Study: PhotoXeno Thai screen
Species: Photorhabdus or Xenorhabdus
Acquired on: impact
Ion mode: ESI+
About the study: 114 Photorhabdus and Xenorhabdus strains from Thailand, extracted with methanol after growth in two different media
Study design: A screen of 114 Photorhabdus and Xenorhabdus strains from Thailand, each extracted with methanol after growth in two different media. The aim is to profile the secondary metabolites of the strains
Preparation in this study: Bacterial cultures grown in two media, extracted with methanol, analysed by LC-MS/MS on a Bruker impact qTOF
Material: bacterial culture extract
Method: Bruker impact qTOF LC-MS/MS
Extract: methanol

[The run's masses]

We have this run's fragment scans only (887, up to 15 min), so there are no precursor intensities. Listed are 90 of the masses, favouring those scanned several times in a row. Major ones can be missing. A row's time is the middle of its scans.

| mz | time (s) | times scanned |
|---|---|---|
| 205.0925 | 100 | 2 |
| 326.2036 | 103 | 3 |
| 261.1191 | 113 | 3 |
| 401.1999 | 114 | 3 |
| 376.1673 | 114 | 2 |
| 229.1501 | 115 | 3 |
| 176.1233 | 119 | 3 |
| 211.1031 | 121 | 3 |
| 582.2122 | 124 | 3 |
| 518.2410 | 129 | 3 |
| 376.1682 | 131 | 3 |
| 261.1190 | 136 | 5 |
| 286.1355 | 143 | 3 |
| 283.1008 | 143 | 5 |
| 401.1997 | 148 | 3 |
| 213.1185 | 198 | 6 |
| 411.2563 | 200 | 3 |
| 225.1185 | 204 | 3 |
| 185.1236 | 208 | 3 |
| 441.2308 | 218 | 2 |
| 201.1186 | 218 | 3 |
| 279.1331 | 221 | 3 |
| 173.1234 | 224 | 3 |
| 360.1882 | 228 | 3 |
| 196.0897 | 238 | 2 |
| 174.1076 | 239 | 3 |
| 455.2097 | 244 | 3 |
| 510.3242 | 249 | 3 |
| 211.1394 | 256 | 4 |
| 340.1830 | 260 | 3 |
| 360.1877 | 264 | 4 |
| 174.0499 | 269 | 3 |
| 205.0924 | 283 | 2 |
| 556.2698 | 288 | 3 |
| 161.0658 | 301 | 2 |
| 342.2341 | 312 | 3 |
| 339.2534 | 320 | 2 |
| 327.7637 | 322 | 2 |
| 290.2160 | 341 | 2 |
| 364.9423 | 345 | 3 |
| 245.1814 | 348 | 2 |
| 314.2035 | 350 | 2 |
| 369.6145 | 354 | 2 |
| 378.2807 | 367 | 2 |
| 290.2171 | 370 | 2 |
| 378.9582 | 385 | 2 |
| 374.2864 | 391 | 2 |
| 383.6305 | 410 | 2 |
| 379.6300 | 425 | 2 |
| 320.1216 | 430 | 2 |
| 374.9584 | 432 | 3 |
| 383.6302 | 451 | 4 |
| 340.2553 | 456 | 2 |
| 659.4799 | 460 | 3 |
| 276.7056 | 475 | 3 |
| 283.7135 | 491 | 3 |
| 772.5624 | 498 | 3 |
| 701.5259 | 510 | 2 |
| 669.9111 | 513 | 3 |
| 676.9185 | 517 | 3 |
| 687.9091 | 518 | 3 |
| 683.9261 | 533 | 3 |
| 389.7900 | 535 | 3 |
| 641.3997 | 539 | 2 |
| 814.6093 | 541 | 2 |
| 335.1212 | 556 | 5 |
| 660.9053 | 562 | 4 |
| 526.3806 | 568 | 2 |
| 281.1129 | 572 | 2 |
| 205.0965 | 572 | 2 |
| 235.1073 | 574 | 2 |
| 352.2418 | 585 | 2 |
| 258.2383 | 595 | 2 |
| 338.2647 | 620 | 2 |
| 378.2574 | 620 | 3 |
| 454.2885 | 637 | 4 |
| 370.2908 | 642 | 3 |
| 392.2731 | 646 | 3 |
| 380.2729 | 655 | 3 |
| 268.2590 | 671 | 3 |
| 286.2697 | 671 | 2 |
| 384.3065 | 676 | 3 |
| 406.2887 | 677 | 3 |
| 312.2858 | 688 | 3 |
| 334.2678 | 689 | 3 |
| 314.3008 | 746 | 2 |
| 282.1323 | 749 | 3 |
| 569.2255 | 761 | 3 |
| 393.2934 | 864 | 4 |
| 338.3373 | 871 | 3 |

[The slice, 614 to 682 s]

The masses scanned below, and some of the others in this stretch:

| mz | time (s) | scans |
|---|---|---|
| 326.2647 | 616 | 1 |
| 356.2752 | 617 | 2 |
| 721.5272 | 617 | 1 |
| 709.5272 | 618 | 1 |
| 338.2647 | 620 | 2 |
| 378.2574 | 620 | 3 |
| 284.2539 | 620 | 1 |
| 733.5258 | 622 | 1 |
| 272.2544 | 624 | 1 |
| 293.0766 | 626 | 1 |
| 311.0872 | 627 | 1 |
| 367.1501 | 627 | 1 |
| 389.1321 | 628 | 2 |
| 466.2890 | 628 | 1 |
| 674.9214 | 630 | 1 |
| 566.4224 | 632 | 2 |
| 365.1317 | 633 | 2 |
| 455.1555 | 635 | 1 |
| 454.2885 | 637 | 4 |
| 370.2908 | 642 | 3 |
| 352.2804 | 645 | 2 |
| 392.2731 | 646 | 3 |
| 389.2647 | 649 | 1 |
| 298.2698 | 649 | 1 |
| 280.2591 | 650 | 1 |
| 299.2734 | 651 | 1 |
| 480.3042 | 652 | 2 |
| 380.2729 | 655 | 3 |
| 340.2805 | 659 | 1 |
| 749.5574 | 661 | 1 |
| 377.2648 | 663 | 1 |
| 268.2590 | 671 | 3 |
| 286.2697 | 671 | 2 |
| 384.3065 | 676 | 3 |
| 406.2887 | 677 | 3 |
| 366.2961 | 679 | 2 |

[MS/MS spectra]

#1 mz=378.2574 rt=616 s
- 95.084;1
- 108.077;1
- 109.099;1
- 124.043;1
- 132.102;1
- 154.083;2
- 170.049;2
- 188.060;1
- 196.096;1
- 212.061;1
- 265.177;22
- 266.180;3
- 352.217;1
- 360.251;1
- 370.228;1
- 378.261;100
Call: Ion formula probably C20H37NNaO4+. This ion alone may not settle the call. (p = 0.65).
Assigned peaks: 108.077 = C5H11NNa+; 132.102 = C6H14NO2+; 154.083 = C6H13NNaO2+; 196.096 = C10H14NO3+; 378.261 = C20H37NNaO4+ (precursor)

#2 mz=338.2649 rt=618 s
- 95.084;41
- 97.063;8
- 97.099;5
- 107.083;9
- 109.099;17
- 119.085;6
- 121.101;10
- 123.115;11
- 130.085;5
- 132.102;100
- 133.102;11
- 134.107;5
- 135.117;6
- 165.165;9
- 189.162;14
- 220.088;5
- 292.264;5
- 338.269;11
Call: C20H36NO3+; most likely C20H35NO3 as [M+H]+. No structure assigned. (p = 0.71).
Assigned peaks: 95.084 = C7H11+; 97.063 = C6H9O+; 97.099 = C7H13+; 109.099 = C8H13+; 119.085 = C9H11+; 121.101 = C9H13+; 123.115 = C9H15+; 130.085 = C6H12NO2+; 132.102 = C6H14NO2+; 133.102 = C10H13+; 135.117 = C10H15+; 189.162 = C14H21+; 292.264 = C19H34NO+; 338.269 = C20H36NO3+ (precursor)

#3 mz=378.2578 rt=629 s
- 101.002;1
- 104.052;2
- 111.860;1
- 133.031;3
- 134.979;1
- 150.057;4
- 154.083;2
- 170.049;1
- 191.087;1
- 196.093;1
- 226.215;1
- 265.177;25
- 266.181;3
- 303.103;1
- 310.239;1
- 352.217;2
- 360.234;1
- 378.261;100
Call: C20H37NNaO4+; most likely C20H37NO4 as [M+Na]+. No structure assigned. (p = 0.89). Likely class: Carboxylic acids and derivatives. This ion alone may not settle the call.
Assigned peaks: 154.083 = C6H13NNaO2+; 196.093 = C8H15NNaO3+; 310.239 = C18H32NO3+; 378.261 = C20H37NNaO4+ (precursor)

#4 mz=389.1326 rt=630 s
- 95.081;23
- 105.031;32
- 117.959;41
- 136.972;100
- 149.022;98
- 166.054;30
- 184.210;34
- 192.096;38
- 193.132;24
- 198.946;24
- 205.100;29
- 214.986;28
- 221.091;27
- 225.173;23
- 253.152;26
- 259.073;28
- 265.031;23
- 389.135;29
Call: Ion formula C22H22NaO5+; adduct and structure open. This ion alone may not settle the call. Much of the strong signal is not assigned to this ion.

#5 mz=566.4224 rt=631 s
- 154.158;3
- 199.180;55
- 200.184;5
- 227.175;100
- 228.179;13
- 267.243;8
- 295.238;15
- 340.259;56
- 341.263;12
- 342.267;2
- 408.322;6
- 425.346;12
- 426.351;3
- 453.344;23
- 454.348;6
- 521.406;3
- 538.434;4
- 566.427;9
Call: C30H56N5O5+; most likely C30H55N5O5 as [M+H]+. No structure assigned. (p = 0.99). Likely class: Carboxylic acids and derivatives.
Candidates for C30H55N5O5 [M+H]+, with the chance of each: 19% CC(C)CC1NC(=O)C(CC(C)C)NC(=O)C(CC(C)C)NC(=O)C(CC(C)C)NC(=O)C(CC(C)C)NC1=O; 13% Viscumamide, CCC(C)C1NC(=O)C(CC(C)C)NC(=O)C(C(C)CC)NC(=O)C(CC(C)C)NC(=O)C(CC(C)C)NC1=O; 7% Clavatustide C, CCC(C)C1NC(=O)C(CC(C)C)NC(=O)C(CC(C)C)NC(=O)C(CC(C)C)NC(=O)C(C(C)CC)NC1=O; 7% Cyclo-(L-Ile-Leu-Leu-Leu-Leu), CCC(C)C1NC(=O)C(CC(C)C)NC(=O)C(CC(C)C)NC(=O)C(CC(C)C)NC(=O)C(CC(C)C)NC1=O; 54% something else
Assigned peaks: 199.180 = C11H23N2O+; 227.175 = C12H23N2O2+; 267.243 = C16H31N2O+; 340.259 = C18H34N3O3+; 538.434 = C29H56N5O4+; 566.427 = C30H56N5O5+ (precursor)

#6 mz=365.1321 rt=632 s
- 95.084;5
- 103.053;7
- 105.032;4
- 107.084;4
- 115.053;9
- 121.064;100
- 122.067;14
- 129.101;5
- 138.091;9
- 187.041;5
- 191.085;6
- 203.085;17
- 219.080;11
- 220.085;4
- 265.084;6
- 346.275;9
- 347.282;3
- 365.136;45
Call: Candidate ion formulas, none certain: C17H21N2O7+, score 0.30.

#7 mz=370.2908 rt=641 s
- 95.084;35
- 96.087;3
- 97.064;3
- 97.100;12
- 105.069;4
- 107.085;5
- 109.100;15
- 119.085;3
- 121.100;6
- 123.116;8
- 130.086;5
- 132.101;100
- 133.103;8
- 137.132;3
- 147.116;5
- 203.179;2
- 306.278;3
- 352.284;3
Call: Ion formula probably C21H40NO4+. (p = 0.80). Likely class: Carboxylic acids and derivatives.
Assigned peaks: 95.084 = C7H11+; 97.100 = C7H13+; 107.085 = C8H11+; 109.100 = C8H13+; 121.100 = C9H13+; 123.116 = C9H15+; 130.086 = C6H12NO2+; 132.101 = C6H14NO2+; 147.116 = C11H15+

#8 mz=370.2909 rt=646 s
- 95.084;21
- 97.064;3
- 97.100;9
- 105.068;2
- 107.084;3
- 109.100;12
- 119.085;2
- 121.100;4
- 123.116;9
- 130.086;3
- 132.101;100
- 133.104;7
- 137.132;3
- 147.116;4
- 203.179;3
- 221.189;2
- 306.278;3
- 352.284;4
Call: Ion formula probably C21H40NO4+. (p = 0.80). Likely class: Carboxylic acids and derivatives.
Assigned peaks: 95.084 = C7H11+; 97.100 = C7H13+; 109.100 = C8H13+; 121.100 = C9H13+; 123.116 = C9H15+; 132.101 = C6H14NO2+

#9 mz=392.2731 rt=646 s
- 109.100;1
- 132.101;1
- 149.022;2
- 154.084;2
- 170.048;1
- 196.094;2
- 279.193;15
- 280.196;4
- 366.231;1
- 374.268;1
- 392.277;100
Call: Ion formula probably C21H39NNaO4+. This ion alone may not settle the call. (p = 0.57).
Assigned peaks: 374.268 = C21H37NNaO3+; 392.277 = C21H39NNaO4+ (precursor)

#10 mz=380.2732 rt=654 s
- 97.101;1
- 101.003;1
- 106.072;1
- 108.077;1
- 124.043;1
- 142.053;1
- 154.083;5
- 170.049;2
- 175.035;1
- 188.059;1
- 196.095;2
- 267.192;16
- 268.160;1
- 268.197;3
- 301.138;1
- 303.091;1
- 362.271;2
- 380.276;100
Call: [M+Na]+ of C20H39NO4; a weak lead is 3-hydroxytetradecanoyl leucine, CCCCCCCCCCCC(O)CC(=O)NC(CC(C)C)C(=O)O or something close to it. (p = 0.51).
Candidates for C20H39NO4 [M+Na]+, with the chance of each: 31% 3-hydroxytetradecanoyl leucine, CCCCCCCCCCCC(O)CC(=O)NC(CC(C)C)C(=O)O; 69% something else
Assigned peaks: 97.101 = C7H13+; 108.077 = C5H11NNa+; 154.083 = C6H13NNaO2+; 380.276 = C20H39NNaO4+ (precursor)

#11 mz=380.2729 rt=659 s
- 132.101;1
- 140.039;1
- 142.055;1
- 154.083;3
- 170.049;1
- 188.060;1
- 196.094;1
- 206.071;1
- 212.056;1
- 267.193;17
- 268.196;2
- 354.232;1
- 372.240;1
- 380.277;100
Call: [M+Na]+ of C20H39NO4; a weak lead is 3-hydroxytetradecanoyl leucine, CCCCCCCCCCCC(O)CC(=O)NC(CC(C)C)C(=O)O or something close to it. (p = 0.54).
Candidates for C20H39NO4 [M+Na]+, with the chance of each: 32% 3-hydroxytetradecanoyl leucine, CCCCCCCCCCCC(O)CC(=O)NC(CC(C)C)C(=O)O; 68% something else
Assigned peaks: 154.083 = C6H13NNaO2+; 380.277 = C20H39NNaO4+ (precursor)

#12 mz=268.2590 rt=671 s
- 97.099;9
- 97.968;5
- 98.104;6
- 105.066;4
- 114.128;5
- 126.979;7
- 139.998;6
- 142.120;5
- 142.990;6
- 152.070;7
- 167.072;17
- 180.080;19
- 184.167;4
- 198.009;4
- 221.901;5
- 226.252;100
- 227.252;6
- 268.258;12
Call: Ion formula C17H34NO+; adduct and structure open. This scan alone may not settle the call. (p = 0.93).
Candidates for C17H33NO [M+H]+, with the chance of each: 13% CCCCC=CCCCCCCCCCNC(C)=O (in silico); 87% something else
Assigned peaks: 97.099 = C7H13+; 114.128 = C7H16N+; 142.120 = C8H16NO+; 184.167 = C11H22NO+; 226.252 = C15H32N+

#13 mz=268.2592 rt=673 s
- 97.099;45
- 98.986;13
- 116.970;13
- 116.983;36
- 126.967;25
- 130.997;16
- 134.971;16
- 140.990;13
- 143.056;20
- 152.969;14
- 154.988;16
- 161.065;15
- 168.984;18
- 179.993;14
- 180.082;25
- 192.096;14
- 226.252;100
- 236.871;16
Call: Ion formula C17H34NO+; adduct and structure open. This scan alone may not settle the call. Much of the strong signal is not assigned to this ion.

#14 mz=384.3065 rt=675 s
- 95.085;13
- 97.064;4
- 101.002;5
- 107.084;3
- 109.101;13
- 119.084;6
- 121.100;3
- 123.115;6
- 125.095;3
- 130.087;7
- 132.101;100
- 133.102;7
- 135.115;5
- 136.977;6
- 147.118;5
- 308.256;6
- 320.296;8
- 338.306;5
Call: Ion formula probably C22H42NO4+. (p = 0.89). Likely class: Carboxylic acids and derivatives.
Assigned peaks: 95.085 = C7H11+; 109.101 = C8H13+; 119.084 = C9H11+; 123.115 = C9H15+; 130.087 = C6H12NO2+; 132.101 = C6H14NO2+; 135.115 = C10H15+; 147.118 = C11H15+; 308.256 = C19H34NO2+; 320.296 = C21H38NO+; 338.306 = C21H40NO2+

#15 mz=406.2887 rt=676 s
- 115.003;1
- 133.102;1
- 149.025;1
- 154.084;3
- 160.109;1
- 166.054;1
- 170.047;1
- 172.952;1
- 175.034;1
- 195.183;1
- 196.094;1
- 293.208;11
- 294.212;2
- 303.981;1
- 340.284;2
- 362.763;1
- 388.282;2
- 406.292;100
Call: C22H41NNaO4+; most likely C22H41NO4 as [M+Na]+. No structure assigned. (p = 0.83). Likely class: Carboxylic acids and derivatives. This ion alone may not settle the call.
Assigned peaks: 115.003 = C4H3O4+; 133.102 = C10H13+; 160.109 = C9H15NNa+; 388.282 = C22H39NNaO3+; 406.292 = C22H41NNaO4+ (precursor)

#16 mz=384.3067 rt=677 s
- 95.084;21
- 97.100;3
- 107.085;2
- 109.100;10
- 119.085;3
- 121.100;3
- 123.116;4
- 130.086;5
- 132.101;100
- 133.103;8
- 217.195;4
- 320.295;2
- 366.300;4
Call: Comes out with scan 15, and the two masses fit one molecule, C22H41NO4, as [M+Na]+ there and [M+H]+ here. So this ion is probably C22H42NO4+.
Assigned peaks: 95.084 = C7H11+; 109.100 = C8H13+; 130.086 = C6H12NO2+; 132.101 = C6H14NO2+

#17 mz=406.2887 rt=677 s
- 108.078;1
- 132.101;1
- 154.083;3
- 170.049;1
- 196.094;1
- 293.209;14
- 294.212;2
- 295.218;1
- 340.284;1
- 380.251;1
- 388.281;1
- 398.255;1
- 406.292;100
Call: C22H41NNaO4+; most likely C22H41NO4 as [M+Na]+. No structure assigned. (p = 0.81). Likely class: Carboxylic acids and derivatives. This ion alone may not settle the call.
Assigned peaks: 108.078 = C5H11NNa+; 132.101 = C6H14NO2+; 154.083 = C6H13NNaO2+; 388.281 = C22H39NNaO3+; 406.292 = C22H41NNaO4+ (precursor)

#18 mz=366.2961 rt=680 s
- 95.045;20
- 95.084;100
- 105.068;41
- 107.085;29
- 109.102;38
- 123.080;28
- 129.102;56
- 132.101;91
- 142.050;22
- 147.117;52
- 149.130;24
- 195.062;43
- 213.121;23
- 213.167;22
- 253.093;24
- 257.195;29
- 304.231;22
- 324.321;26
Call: Ion formula probably C22H40NO3+. Much of the strong signal is not assigned to this ion.

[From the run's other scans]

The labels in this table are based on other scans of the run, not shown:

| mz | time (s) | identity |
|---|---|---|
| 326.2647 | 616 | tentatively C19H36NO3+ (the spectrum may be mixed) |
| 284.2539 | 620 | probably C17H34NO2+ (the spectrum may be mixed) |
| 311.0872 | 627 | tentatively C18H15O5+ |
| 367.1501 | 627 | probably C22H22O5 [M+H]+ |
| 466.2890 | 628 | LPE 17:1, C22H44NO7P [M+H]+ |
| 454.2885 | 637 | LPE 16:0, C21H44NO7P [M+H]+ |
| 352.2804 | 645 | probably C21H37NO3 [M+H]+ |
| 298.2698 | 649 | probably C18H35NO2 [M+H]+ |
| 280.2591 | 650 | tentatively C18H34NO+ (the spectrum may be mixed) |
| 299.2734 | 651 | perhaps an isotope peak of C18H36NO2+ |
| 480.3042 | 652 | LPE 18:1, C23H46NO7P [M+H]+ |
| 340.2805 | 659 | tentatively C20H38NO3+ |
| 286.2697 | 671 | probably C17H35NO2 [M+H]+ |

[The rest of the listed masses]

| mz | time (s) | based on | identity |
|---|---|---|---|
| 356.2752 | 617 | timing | probably [M+H]+ of the molecule that gives 378.2574 (C20H37NO4) |
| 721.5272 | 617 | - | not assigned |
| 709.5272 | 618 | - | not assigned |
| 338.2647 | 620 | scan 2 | probably C20H35NO3 [M+H]+ |
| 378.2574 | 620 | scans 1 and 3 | probably C20H37NO4 [M+Na]+ |
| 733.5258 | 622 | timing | probably [2M+Na]+ of the molecule that gives 378.2574 (C20H37NO4) |
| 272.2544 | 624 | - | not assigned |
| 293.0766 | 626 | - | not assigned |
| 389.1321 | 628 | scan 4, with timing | probably [M+Na]+ of the molecule that gives 367.1501 (C22H22O5) |
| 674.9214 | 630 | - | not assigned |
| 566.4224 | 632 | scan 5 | probably C30H55N5O5 [M+H]+ |
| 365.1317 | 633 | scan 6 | not assigned |
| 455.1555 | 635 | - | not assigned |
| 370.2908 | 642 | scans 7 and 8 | tentatively C21H40NO4+ |
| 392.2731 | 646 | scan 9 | tentatively C21H39NNaO4+ |
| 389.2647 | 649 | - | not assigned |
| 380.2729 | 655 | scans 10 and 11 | tentatively 3-hydroxytetradecanoyl leucine or an isomer, C20H39NO4 [M+Na]+ |
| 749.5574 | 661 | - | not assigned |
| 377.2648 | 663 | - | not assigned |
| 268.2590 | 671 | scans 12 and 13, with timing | probably [M+H-H2O]+ of the molecule that gives 286.2697 (C17H35NO2) |
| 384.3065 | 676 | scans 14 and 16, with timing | probably [M+H]+ of the molecule that gives 406.2887 (C22H41NO4) |
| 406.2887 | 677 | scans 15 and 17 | probably C22H41NO4 [M+Na]+ |
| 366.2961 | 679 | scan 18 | tentatively C22H40NO3+ (the spectrum may be mixed) |

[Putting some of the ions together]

- At 620 s, 3 masses probably come from one molecule, C20H37NO4: 378.2574 [M+Na]+, 356.2752 [M+H]+ and 733.5258 [2M+Na]+.
- At 627 s, 2 masses probably come from one molecule, C22H22O5: 367.1501 [M+H]+ and 389.1321 [M+Na]+.
- At 671 s, 2 masses probably come from one molecule, C17H35NO2: 286.2697 [M+H]+ and 268.2590 [M+H-H2O]+.
- At 677 s, 2 masses probably come from one molecule, C22H41NO4: 406.2887 [M+Na]+ and 384.3065 [M+H]+.